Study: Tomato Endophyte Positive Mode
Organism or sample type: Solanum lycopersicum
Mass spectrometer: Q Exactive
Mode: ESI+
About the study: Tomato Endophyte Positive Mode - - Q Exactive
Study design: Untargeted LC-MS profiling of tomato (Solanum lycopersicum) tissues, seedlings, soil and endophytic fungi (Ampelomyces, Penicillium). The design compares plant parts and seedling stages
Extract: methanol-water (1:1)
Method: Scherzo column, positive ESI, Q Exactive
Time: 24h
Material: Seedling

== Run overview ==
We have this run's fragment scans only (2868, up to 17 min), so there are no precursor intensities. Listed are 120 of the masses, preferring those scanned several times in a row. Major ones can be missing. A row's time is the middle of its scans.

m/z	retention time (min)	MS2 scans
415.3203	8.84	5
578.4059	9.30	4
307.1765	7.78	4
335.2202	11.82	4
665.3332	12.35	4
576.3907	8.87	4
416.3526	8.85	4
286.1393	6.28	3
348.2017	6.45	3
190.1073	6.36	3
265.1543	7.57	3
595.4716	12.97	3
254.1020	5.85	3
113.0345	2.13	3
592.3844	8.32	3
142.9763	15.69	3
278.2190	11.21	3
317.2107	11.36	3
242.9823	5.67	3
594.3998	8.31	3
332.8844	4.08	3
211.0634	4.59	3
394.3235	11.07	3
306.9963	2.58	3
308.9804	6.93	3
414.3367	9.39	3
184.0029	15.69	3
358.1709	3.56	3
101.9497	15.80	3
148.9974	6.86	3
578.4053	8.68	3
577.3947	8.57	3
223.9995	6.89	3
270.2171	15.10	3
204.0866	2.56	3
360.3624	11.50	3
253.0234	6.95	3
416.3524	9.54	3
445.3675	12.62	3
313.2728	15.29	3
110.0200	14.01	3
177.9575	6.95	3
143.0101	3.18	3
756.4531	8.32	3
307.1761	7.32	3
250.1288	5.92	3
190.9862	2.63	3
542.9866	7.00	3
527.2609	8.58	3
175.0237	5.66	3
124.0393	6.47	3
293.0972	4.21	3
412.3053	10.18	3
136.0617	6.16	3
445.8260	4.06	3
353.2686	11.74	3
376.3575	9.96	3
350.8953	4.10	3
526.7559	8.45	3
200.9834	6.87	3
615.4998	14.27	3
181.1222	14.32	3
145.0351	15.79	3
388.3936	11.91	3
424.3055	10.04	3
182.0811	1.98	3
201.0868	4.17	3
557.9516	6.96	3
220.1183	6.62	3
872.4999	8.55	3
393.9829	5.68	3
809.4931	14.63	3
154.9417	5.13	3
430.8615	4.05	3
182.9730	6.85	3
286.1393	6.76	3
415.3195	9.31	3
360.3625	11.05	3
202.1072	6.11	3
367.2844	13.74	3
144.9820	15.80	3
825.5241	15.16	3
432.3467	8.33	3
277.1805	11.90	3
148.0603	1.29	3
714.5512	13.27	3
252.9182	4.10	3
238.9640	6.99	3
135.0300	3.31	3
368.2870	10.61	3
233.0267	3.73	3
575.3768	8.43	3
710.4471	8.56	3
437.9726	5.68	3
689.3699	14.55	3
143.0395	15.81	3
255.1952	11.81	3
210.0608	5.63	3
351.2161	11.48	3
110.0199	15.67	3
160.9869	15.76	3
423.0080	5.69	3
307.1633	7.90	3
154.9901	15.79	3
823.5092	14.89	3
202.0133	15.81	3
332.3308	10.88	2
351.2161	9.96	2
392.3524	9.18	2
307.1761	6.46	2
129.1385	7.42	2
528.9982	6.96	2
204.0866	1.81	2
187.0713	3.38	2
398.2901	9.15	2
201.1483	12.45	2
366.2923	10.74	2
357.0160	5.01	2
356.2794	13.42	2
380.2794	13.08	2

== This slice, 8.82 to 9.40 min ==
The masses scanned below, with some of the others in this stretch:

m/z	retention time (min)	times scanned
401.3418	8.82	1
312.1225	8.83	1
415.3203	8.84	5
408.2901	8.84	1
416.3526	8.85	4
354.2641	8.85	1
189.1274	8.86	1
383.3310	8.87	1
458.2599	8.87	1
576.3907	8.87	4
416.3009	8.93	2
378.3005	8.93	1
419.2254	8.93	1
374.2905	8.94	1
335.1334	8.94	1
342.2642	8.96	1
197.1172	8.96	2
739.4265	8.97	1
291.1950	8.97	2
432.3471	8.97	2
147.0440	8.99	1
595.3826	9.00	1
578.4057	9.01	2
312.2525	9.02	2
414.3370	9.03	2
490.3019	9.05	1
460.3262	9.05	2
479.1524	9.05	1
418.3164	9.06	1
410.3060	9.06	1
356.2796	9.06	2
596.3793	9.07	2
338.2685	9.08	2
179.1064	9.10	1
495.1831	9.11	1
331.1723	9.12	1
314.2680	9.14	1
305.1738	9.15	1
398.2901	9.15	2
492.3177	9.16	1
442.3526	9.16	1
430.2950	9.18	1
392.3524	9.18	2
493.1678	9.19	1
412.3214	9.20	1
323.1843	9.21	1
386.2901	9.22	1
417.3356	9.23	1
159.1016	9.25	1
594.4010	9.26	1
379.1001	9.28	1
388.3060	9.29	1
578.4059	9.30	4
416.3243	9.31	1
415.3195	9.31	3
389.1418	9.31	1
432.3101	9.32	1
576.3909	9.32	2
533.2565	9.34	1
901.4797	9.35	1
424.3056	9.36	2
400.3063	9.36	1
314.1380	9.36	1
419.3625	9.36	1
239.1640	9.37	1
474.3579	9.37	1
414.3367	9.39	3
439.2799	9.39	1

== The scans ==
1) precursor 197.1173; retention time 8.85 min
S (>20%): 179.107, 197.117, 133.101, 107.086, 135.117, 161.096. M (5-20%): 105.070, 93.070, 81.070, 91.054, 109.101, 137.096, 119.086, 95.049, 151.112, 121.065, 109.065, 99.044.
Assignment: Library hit: Loliolide; C11H16O3; [M+H]+; CC1(C)CC(O)CC2(C)OC(=O)C=C12. Class: Organoheterocyclic compounds / Benzofurans.
Fragment ions:
  197.117: C11H17O3+ (precursor)
  179.107: C11H15O2+
  161.096: C11H13O+
  151.112: C10H15O+
  137.096: C9H13O+
  135.117: C10H15+
  133.101: C10H13+
  121.065: C8H9O+
  119.086: C9H11+
  109.101: C8H13+
  109.065: C7H9O+
  107.086: C8H11+
  105.070: C8H9+
  99.044: C5H7O2+
  95.049: C6H7O+
  93.070: C7H9+
  91.054: C7H7+
  81.070: C6H9+

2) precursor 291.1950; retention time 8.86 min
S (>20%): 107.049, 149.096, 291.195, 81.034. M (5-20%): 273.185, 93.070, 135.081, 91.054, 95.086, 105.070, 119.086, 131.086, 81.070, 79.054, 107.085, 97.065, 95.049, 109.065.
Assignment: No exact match. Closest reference: FA 18:3;O ([M+H-H2O]+ 277.2162), shifted by +13.9793 (+O -H2). Ion formula C18H27O3+. Reads as CH2 oxidized to a carbonyl. The link is tentative.
Fragment ions:
  291.195: C18H27O3+ (precursor)
  273.185: C18H25O2+
  149.096: C10H13O+
  135.081: C9H11O+
  131.086: C10H11+
  119.086: C9H11+
  109.065: C7H9O+
  107.085: C8H11+
  107.049: C7H7O+
  105.070: C8H9+
  97.065: C6H9O+
  95.086: C7H11+
  95.049: C6H7O+
  93.070: C7H9+
  91.054: C7H7+
  81.070: C6H9+
  81.034: C5H5O+
  79.054: C6H7+

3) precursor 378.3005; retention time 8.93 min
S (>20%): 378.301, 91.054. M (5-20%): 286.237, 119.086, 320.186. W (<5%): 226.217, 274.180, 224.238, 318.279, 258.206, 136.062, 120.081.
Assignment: Ion formula C23H40NO3+; adduct and structure open.
Fragment ions:
  378.301: C23H40NO3+ (precursor)
  286.237: C16H32NO3+
  226.217: C14H28NO+
  224.238: C15H30N+
  119.086: C9H11+
  91.054: C7H7+

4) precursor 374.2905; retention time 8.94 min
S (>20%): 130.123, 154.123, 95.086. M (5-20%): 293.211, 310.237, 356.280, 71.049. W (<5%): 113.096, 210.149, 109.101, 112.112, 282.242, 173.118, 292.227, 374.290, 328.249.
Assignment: Ion C20H40NO5+, likely [M+H]+ of C20H39NO5; structure open.
Fragment ions:
  374.290: C20H40NO5+ (precursor)
  356.280: C20H38NO4+
  310.237: C18H32NO3+
  293.211: C18H29O3+
  282.242: C17H32NO2+
  154.123: C9H16NO+
  130.123: C7H16NO+
  113.096: C7H13O+
  112.112: C7H14N+
  109.101: C8H13+
  95.086: C7H11+
  71.049: C4H7O+

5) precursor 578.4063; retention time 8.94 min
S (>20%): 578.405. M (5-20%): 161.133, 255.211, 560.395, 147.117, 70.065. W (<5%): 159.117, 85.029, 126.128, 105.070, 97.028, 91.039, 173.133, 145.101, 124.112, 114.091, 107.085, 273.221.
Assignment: Ion C33H56NO7+, likely [M+H]+ of C33H55NO7; structure open. Class: Steroids and steroid derivatives.
Fragment ions:
  578.405: C33H56NO7+ (precursor)
  560.395: C33H54NO6+
  273.221: C19H29O+
  255.211: C19H27+
  173.133: C13H17+
  161.133: C12H17+
  159.117: C12H15+
  147.117: C11H15+
  145.101: C11H13+
  126.128: C8H16N+
  124.112: C8H14N+
  114.091: C6H12NO+
  107.085: C8H11+
  105.070: C8H9+
  97.028: C5H5O2+
  91.039: C3H7O3+
  85.029: C4H5O2+
  70.065: C4H8N+
Possible structures for C33H55NO7 [M+H]+ (probability):
  CC1CCC2(NC1)OC1CC3C4CCC5CC(OC6OC(CO)C(O)C(O)C6O)CCC5(C)C4CCC3(C)C1C2C, p=46%
  not listed, p=54%

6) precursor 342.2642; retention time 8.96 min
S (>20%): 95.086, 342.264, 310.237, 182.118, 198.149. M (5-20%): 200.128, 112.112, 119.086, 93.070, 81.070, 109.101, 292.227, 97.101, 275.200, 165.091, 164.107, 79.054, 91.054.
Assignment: Tentative composition C19H36NO4+. Another ion of the same compound would help confirm this.
Fragment ions:
  342.264: C19H36NO4+ (precursor)
  310.237: C18H32NO3+
  292.227: C18H30NO2+
  275.200: C18H27O2+
  200.128: C10H18NO3+
  198.149: C11H20NO2+
  182.118: C10H16NO2+
  165.091: C10H13O2+
  164.107: C10H14NO+
  119.086: C9H11+
  112.112: C7H14N+
  109.101: C8H13+
  97.101: C7H13+
  95.086: C7H11+
  93.070: C7H9+
  91.054: C7H7+
  81.070: C6H9+
  79.054: C6H7+

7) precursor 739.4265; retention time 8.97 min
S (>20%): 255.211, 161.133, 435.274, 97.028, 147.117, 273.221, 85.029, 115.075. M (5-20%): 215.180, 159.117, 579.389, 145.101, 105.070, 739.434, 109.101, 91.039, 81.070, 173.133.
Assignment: Ion formula C39H63O13+; adduct and structure open. Class: Steroids and steroid derivatives.
Fragment ions:
  739.434: C39H63O13+ (precursor)
  579.389: C33H55O8+
  435.274: C25H39O6+
  273.221: C19H29O+
  255.211: C19H27+
  215.180: C16H23+
  173.133: C13H17+
  161.133: C12H17+
  159.117: C12H15+
  147.117: C11H15+
  145.101: C11H13+
  115.075: C6H11O2+
  109.101: C8H13+
  105.070: C8H9+
  97.028: C5H5O2+
  91.039: C3H7O3+
  85.029: C4H5O2+
  81.070: C6H9+

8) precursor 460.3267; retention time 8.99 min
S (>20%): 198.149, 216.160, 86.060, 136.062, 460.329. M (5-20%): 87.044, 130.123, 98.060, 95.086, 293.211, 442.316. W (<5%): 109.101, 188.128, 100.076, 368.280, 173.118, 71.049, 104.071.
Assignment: Tentative composition C24H46NO7+.
Fragment ions:
  460.329: C24H46NO7+ (precursor)
  442.316: C24H44NO6+
  216.160: C11H22NO3+
  198.149: C11H20NO2+
  188.128: C9H18NO3+
  130.123: C7H16NO+
  109.101: C8H13+
  98.060: C5H8NO+
  95.086: C7H11+
  87.044: C4H7O2+
  86.060: C4H8NO+

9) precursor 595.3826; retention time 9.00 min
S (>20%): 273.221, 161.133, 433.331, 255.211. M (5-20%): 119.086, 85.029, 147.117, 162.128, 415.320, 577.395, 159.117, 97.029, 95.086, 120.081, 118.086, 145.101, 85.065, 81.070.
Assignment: Ion C33H55O9+, likely [M+H]+ of C33H54O9; structure open. Class: Steroids and steroid derivatives.
Fragment ions:
  433.331: C27H45O4+
  415.320: C27H43O3+
  273.221: C19H29O+
  255.211: C19H27+
  161.133: C12H17+
  159.117: C12H15+
  147.117: C11H15+
  145.101: C11H13+
  119.086: C9H11+
  97.029: C5H5O2+
  95.086: C7H11+
  85.065: C5H9O+
  85.029: C4H5O2+
  81.070: C6H9+

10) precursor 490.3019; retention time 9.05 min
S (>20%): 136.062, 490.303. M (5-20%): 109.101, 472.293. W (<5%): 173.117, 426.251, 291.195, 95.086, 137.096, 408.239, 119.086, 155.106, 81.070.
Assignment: Ion C25H40N5O5+, likely [M+H]+ of C25H39N5O5; structure open.
Fragment ions:
  490.303: C25H40N5O5+ (precursor)
  472.293: C25H38N5O4+
  426.251: C23H32N5O3+
  173.117: C9H17O3+
  136.062: C5H6N5+
  109.101: C8H13+

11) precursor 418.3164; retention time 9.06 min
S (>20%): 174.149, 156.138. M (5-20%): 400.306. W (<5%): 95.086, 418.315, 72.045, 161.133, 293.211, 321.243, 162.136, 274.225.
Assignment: Formula only (level 4): C22H43NO6, [M+H]+.
Fragment ions:
  418.315: C22H44NO6+ (precursor)
  400.306: C22H42NO5+
  174.149: C9H20NO2+
  156.138: C9H18NO+
  95.086: C7H11+

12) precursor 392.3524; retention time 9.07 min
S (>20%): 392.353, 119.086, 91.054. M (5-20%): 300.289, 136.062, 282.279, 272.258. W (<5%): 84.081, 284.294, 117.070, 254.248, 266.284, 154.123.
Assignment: Tentative composition C25H46NO2+.
Fragment ions:
  392.353: C25H46NO2+ (precursor)
  300.289: C18H38NO2+
  284.294: C18H38NO+
  282.279: C18H36NO+
  272.258: C16H34NO2+
  119.086: C9H11+
  117.070: C9H9+
  91.054: C7H7+
  84.081: C5H10N+

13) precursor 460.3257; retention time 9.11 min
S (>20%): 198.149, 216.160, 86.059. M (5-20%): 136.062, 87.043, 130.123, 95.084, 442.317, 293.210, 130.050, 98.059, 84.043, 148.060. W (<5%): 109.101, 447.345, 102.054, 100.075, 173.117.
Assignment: Tentative composition C24H46NO7+.
Fragment ions:
  442.317: C24H44NO6+
  216.160: C11H22NO3+
  198.149: C11H20NO2+
  148.060: C5H10NO4+
  130.123: C7H16NO+
  130.050: C5H8NO3+
  109.101: C8H13+

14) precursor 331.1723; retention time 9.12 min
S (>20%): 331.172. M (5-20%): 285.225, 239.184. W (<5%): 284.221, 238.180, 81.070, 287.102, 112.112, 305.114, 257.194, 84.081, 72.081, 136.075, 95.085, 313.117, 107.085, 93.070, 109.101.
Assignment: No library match. No confident formula. By mass alone: 112.112 C7H14N+, 95.085 C7H11+, 84.081 C5H10N+, 81.070 C6H9+, 72.081 C4H10N+.

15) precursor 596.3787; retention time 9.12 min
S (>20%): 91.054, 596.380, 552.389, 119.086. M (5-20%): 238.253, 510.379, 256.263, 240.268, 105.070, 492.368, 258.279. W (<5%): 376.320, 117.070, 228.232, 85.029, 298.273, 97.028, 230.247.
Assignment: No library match. Ranked ion formulas (unconfirmed): C32H54NO9+ 0.80. Under C32H54NO9+: assigned product ions: 552.389 C31H54NO7+, 510.379 C29H52NO6+, 492.368 C29H50NO5+, 376.320 C24H42NO2+, 258.279 C16H36NO+, 256.263 C16H34NO+, 240.268 C16H34N+, 238.253 C16H32N+, 119.086 C9H11+, 105.070 C8H9+, 91.054 C7H7+. Losses from the precursor: CO2 to 552.389, C3H2O3 to 510.379.

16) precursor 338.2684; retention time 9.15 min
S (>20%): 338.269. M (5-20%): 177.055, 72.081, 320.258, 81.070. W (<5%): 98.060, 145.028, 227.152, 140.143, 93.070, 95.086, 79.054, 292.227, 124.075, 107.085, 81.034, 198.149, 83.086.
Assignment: Ion formula C20H36NO3+; adduct and structure open.
Fragment ions:
  338.269: C20H36NO3+ (precursor)
  320.258: C20H34NO2+
  292.227: C18H30NO2+
  198.149: C11H20NO2+
  140.143: C9H18N+
  124.075: C7H10NO+
  107.085: C8H11+
  98.060: C5H8NO+
  95.086: C7H11+
  93.070: C7H9+
  83.086: C6H11+
  81.070: C6H9+
  81.034: C5H5O+
  79.054: C6H7+
  72.081: C4H10N+

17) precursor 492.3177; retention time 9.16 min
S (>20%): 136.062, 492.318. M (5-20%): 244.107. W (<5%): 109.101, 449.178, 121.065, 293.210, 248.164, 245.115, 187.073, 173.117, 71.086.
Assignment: Tentative composition C25H42N5O5+.
Fragment ions:
  492.318: C25H42N5O5+ (precursor)
  136.062: C5H6N5+

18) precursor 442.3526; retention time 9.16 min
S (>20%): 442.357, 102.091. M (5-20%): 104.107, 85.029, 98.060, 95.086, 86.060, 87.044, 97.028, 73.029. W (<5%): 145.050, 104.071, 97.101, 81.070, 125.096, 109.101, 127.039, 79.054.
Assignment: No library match. Ranked ion formulas (unconfirmed): C25H48NO5+ 0.90. Under C25H48NO5+: assigned ions: 145.050 C6H9O4+, 127.039 C6H7O3+, 125.096 C8H13O+, 109.101 C8H13+, 104.107 C5H14NO+, 104.071 C4H10NO2+, 102.091 C5H12NO+, 98.060 C5H8NO+, 97.101 C7H13+, 97.028 C5H5O2+, 95.086 C7H11+, 87.044 C4H7O2+, 86.060 C4H8NO+, 85.029 C4H5O2+, 81.070 C6H9+, 79.054 C6H7+, 73.029 C3H5O2+.

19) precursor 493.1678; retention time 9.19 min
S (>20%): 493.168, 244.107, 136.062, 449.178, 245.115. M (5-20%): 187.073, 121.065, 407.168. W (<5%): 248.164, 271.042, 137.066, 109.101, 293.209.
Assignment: Ion C22H30NaO11+, likely [M+Na]+ of C22H30O11; structure open.
Fragment ions:
  493.168: C22H30NaO11+ (precursor)
  449.178: C21H30NaO9+
  407.168: C19H28NaO8+
  245.115: C13H18NaO3+
  244.107: C13H17NaO3+•
  187.073: C10H12NaO2+
  121.065: C8H9O+

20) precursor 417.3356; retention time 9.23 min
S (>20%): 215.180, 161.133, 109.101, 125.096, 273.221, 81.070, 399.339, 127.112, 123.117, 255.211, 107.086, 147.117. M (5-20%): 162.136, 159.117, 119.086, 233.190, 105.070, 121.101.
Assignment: Ion C27H45O3+, likely [M+H]+ of C27H44O3; structure open.
Fragment ions:
  273.221: C19H29O+
  255.211: C19H27+
  233.190: C16H25O+
  215.180: C16H23+
  161.133: C12H17+
  159.117: C12H15+
  147.117: C11H15+
  127.112: C8H15O+
  125.096: C8H13O+
  123.117: C9H15+
  121.101: C9H13+
  119.086: C9H11+
  109.101: C8H13+
  107.086: C8H11+
  105.070: C8H9+
  81.070: C6H9+
Possible structures for C27H44O3 [M+H]+ (probability):
  CC1CCC2(OC1)OC1CC3C4CCC5CCC(O)CC5(C)C4CCC3(C)C1C2C, p=9%
  CC1=C(CCC(C)CO)OC2CC3C4CCC5CC(O)CCC5(C)C4CCC3(C)C12, p=4%
  CC1CCC2(OC1)OC1CC3C4CCC5CCCCC5(C)C4CCC3(C)C1(O)C2C, p=4%
  Spirostan-23-ol, CC1COC2(OC3CC4C5CCC6CCCCC6(C)C5CCC4(C)C3C2C)C(O)C1, p=4%
  not listed, p=79%

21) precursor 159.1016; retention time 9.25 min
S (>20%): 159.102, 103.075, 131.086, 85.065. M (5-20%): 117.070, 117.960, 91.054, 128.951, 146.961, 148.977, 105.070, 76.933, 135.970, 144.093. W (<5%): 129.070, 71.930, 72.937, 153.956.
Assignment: Ion C8H15O3+, likely [M+H]+ of C8H14O3; structure open.
Fragment ions:
  159.102: C8H15O3+ (precursor)
  105.070: C8H9+
  103.075: C5H11O2+
  91.054: C7H7+
  85.065: C5H9O+
Possible structures for C8H14O3 [M+H]+ (probability):
  oxolan-2-ylmethyl propanoate, CCC(=O)OCC1CCCO1, p=34%
  3-oxopropyl 3-methylbutanoate, CC(C)CC(=O)OCCC=O, p=21%
  not listed, p=45%

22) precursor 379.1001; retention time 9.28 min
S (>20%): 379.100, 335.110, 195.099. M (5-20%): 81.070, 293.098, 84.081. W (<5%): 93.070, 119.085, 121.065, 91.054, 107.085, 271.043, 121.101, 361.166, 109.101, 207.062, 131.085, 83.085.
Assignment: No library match. No confident formula. Losses from the precursor: CO2 to 335.110. By mass alone: 131.085 C10H11+, 121.101 C9H13+, 121.065 C8H9O+, 119.085 C9H11+, 109.101 C8H13+, 107.085 C8H11+, 93.070 C7H9+, 91.054 C7H7+, 84.081 C5H10N+, 83.085 C6H11+, 81.070 C6H9+.

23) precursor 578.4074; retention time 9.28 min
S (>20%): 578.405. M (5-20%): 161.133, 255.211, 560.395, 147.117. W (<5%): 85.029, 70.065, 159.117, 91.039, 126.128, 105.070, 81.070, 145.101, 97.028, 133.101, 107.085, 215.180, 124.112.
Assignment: Tentatively CC1CCC2(NC1)OC1CC3C4CCC5CC(OC6OC(CO)C(O)C(O)C6O)CCC5(C)C4CCC3(C)C1C2C or a related isomer (C33H55NO7, [M+H]+). Class: Steroids and steroid derivatives. A better scan would help confirm this.
Fragment ions:
  578.405: C33H56NO7+ (precursor)
  560.395: C33H54NO6+
  255.211: C19H27+
  215.180: C16H23+
  161.133: C12H17+
  159.117: C12H15+
  147.117: C11H15+
  145.101: C11H13+
  133.101: C10H13+
  126.128: C8H16N+
  124.112: C8H14N+
  107.085: C8H11+
  105.070: C8H9+
  97.028: C5H5O2+
  91.039: C3H7O3+
  85.029: C4H5O2+
  81.070: C6H9+
  70.065: C4H8N+

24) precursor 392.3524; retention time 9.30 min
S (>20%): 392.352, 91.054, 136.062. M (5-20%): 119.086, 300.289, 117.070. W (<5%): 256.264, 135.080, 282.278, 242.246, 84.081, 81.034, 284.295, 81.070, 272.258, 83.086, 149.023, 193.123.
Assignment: Tentative composition C25H46NO2+.
Fragment ions:
  392.352: C25H46NO2+ (precursor)
  300.289: C18H38NO2+
  284.295: C18H38NO+
  282.278: C18H36NO+
  272.258: C16H34NO2+
  256.264: C16H34NO+
  135.080: C9H11O+
  119.086: C9H11+
  117.070: C9H9+
  91.054: C7H7+
  84.081: C5H10N+
  83.086: C6H11+
  81.070: C6H9+
  81.034: C5H5O+

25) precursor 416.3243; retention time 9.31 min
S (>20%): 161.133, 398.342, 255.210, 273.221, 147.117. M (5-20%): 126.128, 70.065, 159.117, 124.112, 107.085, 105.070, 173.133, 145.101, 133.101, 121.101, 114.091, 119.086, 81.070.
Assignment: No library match. No confident formula. By mass alone: 173.133 C13H17+, 161.133 C12H17+, 159.117 C12H15+, 147.117 C11H15+, 145.101 C11H13+, 133.101 C10H13+, 126.128 C8H16N+, 124.112 C8H14N+, 121.101 C9H13+, 119.086 C9H11+, 114.091 C6H12NO+, 107.085 C8H11+, 105.070 C8H9+, 81.070 C6H9+, 70.065 C4H8N+.

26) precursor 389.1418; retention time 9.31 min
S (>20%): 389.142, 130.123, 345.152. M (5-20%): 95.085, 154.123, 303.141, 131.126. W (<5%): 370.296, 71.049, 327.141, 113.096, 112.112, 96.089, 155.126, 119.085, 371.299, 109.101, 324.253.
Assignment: Ion C15H26NaO10+, likely [M+Na]+ of C15H26O10; structure open.

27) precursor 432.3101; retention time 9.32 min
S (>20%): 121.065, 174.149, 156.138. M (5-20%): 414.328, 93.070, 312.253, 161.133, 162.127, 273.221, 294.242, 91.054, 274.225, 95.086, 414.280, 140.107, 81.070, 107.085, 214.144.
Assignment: Ion C26H42NO4+, likely [M+H]+ of C26H41NO4; structure open.
Fragment ions:
  312.253: C18H34NO3+
  294.242: C18H32NO2+
  273.221: C19H29O+
  214.144: C11H20NO3+
  174.149: C9H20NO2+
  162.127: C11H16N+
  161.133: C12H17+
  156.138: C9H18NO+
  140.107: C8H14NO+
  121.065: C8H9O+
  107.085: C8H11+
  95.086: C7H11+
  93.070: C7H9+
  91.054: C7H7+
  81.070: C6H9+

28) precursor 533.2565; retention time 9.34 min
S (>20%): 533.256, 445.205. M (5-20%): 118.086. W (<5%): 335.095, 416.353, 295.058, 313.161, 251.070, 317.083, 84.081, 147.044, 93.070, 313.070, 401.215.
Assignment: Ion C23H42NaO12+, likely [M+Na]+ of C23H42O12; structure open.
Fragment ions:
  533.256: C23H42NaO12+ (precursor)
  445.205: C19H34NaO10+
  335.095: C11H20NaO10+
  313.161: C14H26NaO6+
  251.070: C16H11O3+

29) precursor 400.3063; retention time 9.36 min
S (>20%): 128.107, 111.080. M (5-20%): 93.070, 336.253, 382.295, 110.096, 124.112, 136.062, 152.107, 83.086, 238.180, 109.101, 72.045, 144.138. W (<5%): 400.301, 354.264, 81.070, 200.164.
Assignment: Tentative composition C22H42NO5+.
Fragment ions:
  400.301: C22H42NO5+ (precursor)
  382.295: C22H40NO4+
  354.264: C20H36NO4+
  336.253: C20H34NO3+
  238.180: C14H24NO2+
  152.107: C9H14NO+
  144.138: C8H18NO+
  128.107: C7H14NO+
  124.112: C8H14N+
  111.080: C7H11O+
  110.096: C7H12N+
  109.101: C8H13+
  93.070: C7H9+
  83.086: C6H11+
  81.070: C6H9+
  72.045: C3H6NO+

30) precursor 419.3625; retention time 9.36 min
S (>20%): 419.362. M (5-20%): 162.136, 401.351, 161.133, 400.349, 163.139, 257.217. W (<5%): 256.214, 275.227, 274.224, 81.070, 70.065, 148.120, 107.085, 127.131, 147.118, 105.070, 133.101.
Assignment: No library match. No confident formula. By mass alone: 161.133 C12H17+, 147.118 C11H15+, 133.101 C10H13+, 107.085 C8H11+, 105.070 C8H9+, 81.070 C6H9+, 70.065 C4H8N+.

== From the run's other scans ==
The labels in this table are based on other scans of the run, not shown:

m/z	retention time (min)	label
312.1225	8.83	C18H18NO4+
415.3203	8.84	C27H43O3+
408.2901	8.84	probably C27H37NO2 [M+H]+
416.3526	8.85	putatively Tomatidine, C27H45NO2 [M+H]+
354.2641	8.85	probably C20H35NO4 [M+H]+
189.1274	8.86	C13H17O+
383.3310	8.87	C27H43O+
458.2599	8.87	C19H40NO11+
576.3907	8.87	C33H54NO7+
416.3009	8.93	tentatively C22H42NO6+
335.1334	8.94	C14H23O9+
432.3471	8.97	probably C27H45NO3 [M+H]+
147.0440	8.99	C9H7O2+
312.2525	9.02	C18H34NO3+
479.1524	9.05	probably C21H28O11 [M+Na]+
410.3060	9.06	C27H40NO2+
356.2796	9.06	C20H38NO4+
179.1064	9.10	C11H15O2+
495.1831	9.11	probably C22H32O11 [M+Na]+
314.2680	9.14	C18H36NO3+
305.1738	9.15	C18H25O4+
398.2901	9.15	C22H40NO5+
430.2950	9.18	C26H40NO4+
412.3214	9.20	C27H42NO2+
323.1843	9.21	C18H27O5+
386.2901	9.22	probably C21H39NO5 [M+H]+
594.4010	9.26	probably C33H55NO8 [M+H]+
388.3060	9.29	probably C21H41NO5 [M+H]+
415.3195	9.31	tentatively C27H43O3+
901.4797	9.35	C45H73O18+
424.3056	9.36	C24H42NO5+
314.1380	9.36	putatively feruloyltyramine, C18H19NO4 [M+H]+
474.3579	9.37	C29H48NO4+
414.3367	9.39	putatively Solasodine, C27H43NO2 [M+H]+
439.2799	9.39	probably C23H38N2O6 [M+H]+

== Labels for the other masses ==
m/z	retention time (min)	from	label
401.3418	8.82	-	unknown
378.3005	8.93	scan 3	C23H40NO3+
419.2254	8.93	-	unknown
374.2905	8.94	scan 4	probably C20H39NO5 [M+H]+
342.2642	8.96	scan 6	tentatively C19H36NO4+
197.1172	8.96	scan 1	putatively Loliolide, C11H16O3 [M+H]+
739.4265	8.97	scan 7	C39H63O13+
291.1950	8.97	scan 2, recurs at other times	C18H27O3+ (perhaps background, or a peak's tail)
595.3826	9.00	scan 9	probably C33H54O9 [M+H]+
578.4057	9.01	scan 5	probably C33H55NO7 [M+H]+
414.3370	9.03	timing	probably [M+H-H2O]+ of the molecule that gives 432.3471 (C27H45NO3)
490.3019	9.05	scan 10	probably C25H39N5O5 [M+H]+
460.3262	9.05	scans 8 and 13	tentatively C24H46NO7+
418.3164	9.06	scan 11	probably C22H43NO6 [M+H]+
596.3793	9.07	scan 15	unknown
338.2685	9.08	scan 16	C20H36NO3+
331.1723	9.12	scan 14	unknown
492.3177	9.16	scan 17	tentatively C25H42N5O5+
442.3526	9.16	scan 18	unknown
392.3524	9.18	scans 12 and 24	tentatively C25H46NO2+
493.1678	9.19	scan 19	probably C22H30O11 [M+Na]+
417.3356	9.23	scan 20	probably C27H44O3 [M+H]+
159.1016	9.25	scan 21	probably C8H14O3 [M+H]+
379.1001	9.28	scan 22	unknown
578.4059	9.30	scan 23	tentatively CC1CCC2(NC1)OC1CC3C4CCC5CC(OC6OC(CO)C(O)C(O)C6O)CCC5(C)C4CCC3(C)C1C2C or an isomer, C33H55NO7 [M+H]+
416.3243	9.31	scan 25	unknown
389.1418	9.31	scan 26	probably C15H26O10 [M+Na]+
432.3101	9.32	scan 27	probably C26H41NO4 [M+H]+
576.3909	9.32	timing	probably [M+H-H2O]+ of the molecule that gives 594.4010 (C33H55NO8)
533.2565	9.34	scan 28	probably C23H42O12 [M+Na]+
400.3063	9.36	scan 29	tentatively C22H42NO5+
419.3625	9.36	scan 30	unknown
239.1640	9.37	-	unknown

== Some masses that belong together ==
- At 8.97 min, 2 masses probably come from one molecule, C27H45NO3: 432.3471 [M+H]+ and 414.3370 [M+H-H2O]+.
- At 9.26 min, 2 masses probably come from one molecule, C33H55NO8: 594.4010 [M+H]+ and 576.3909 [M+H-H2O]+.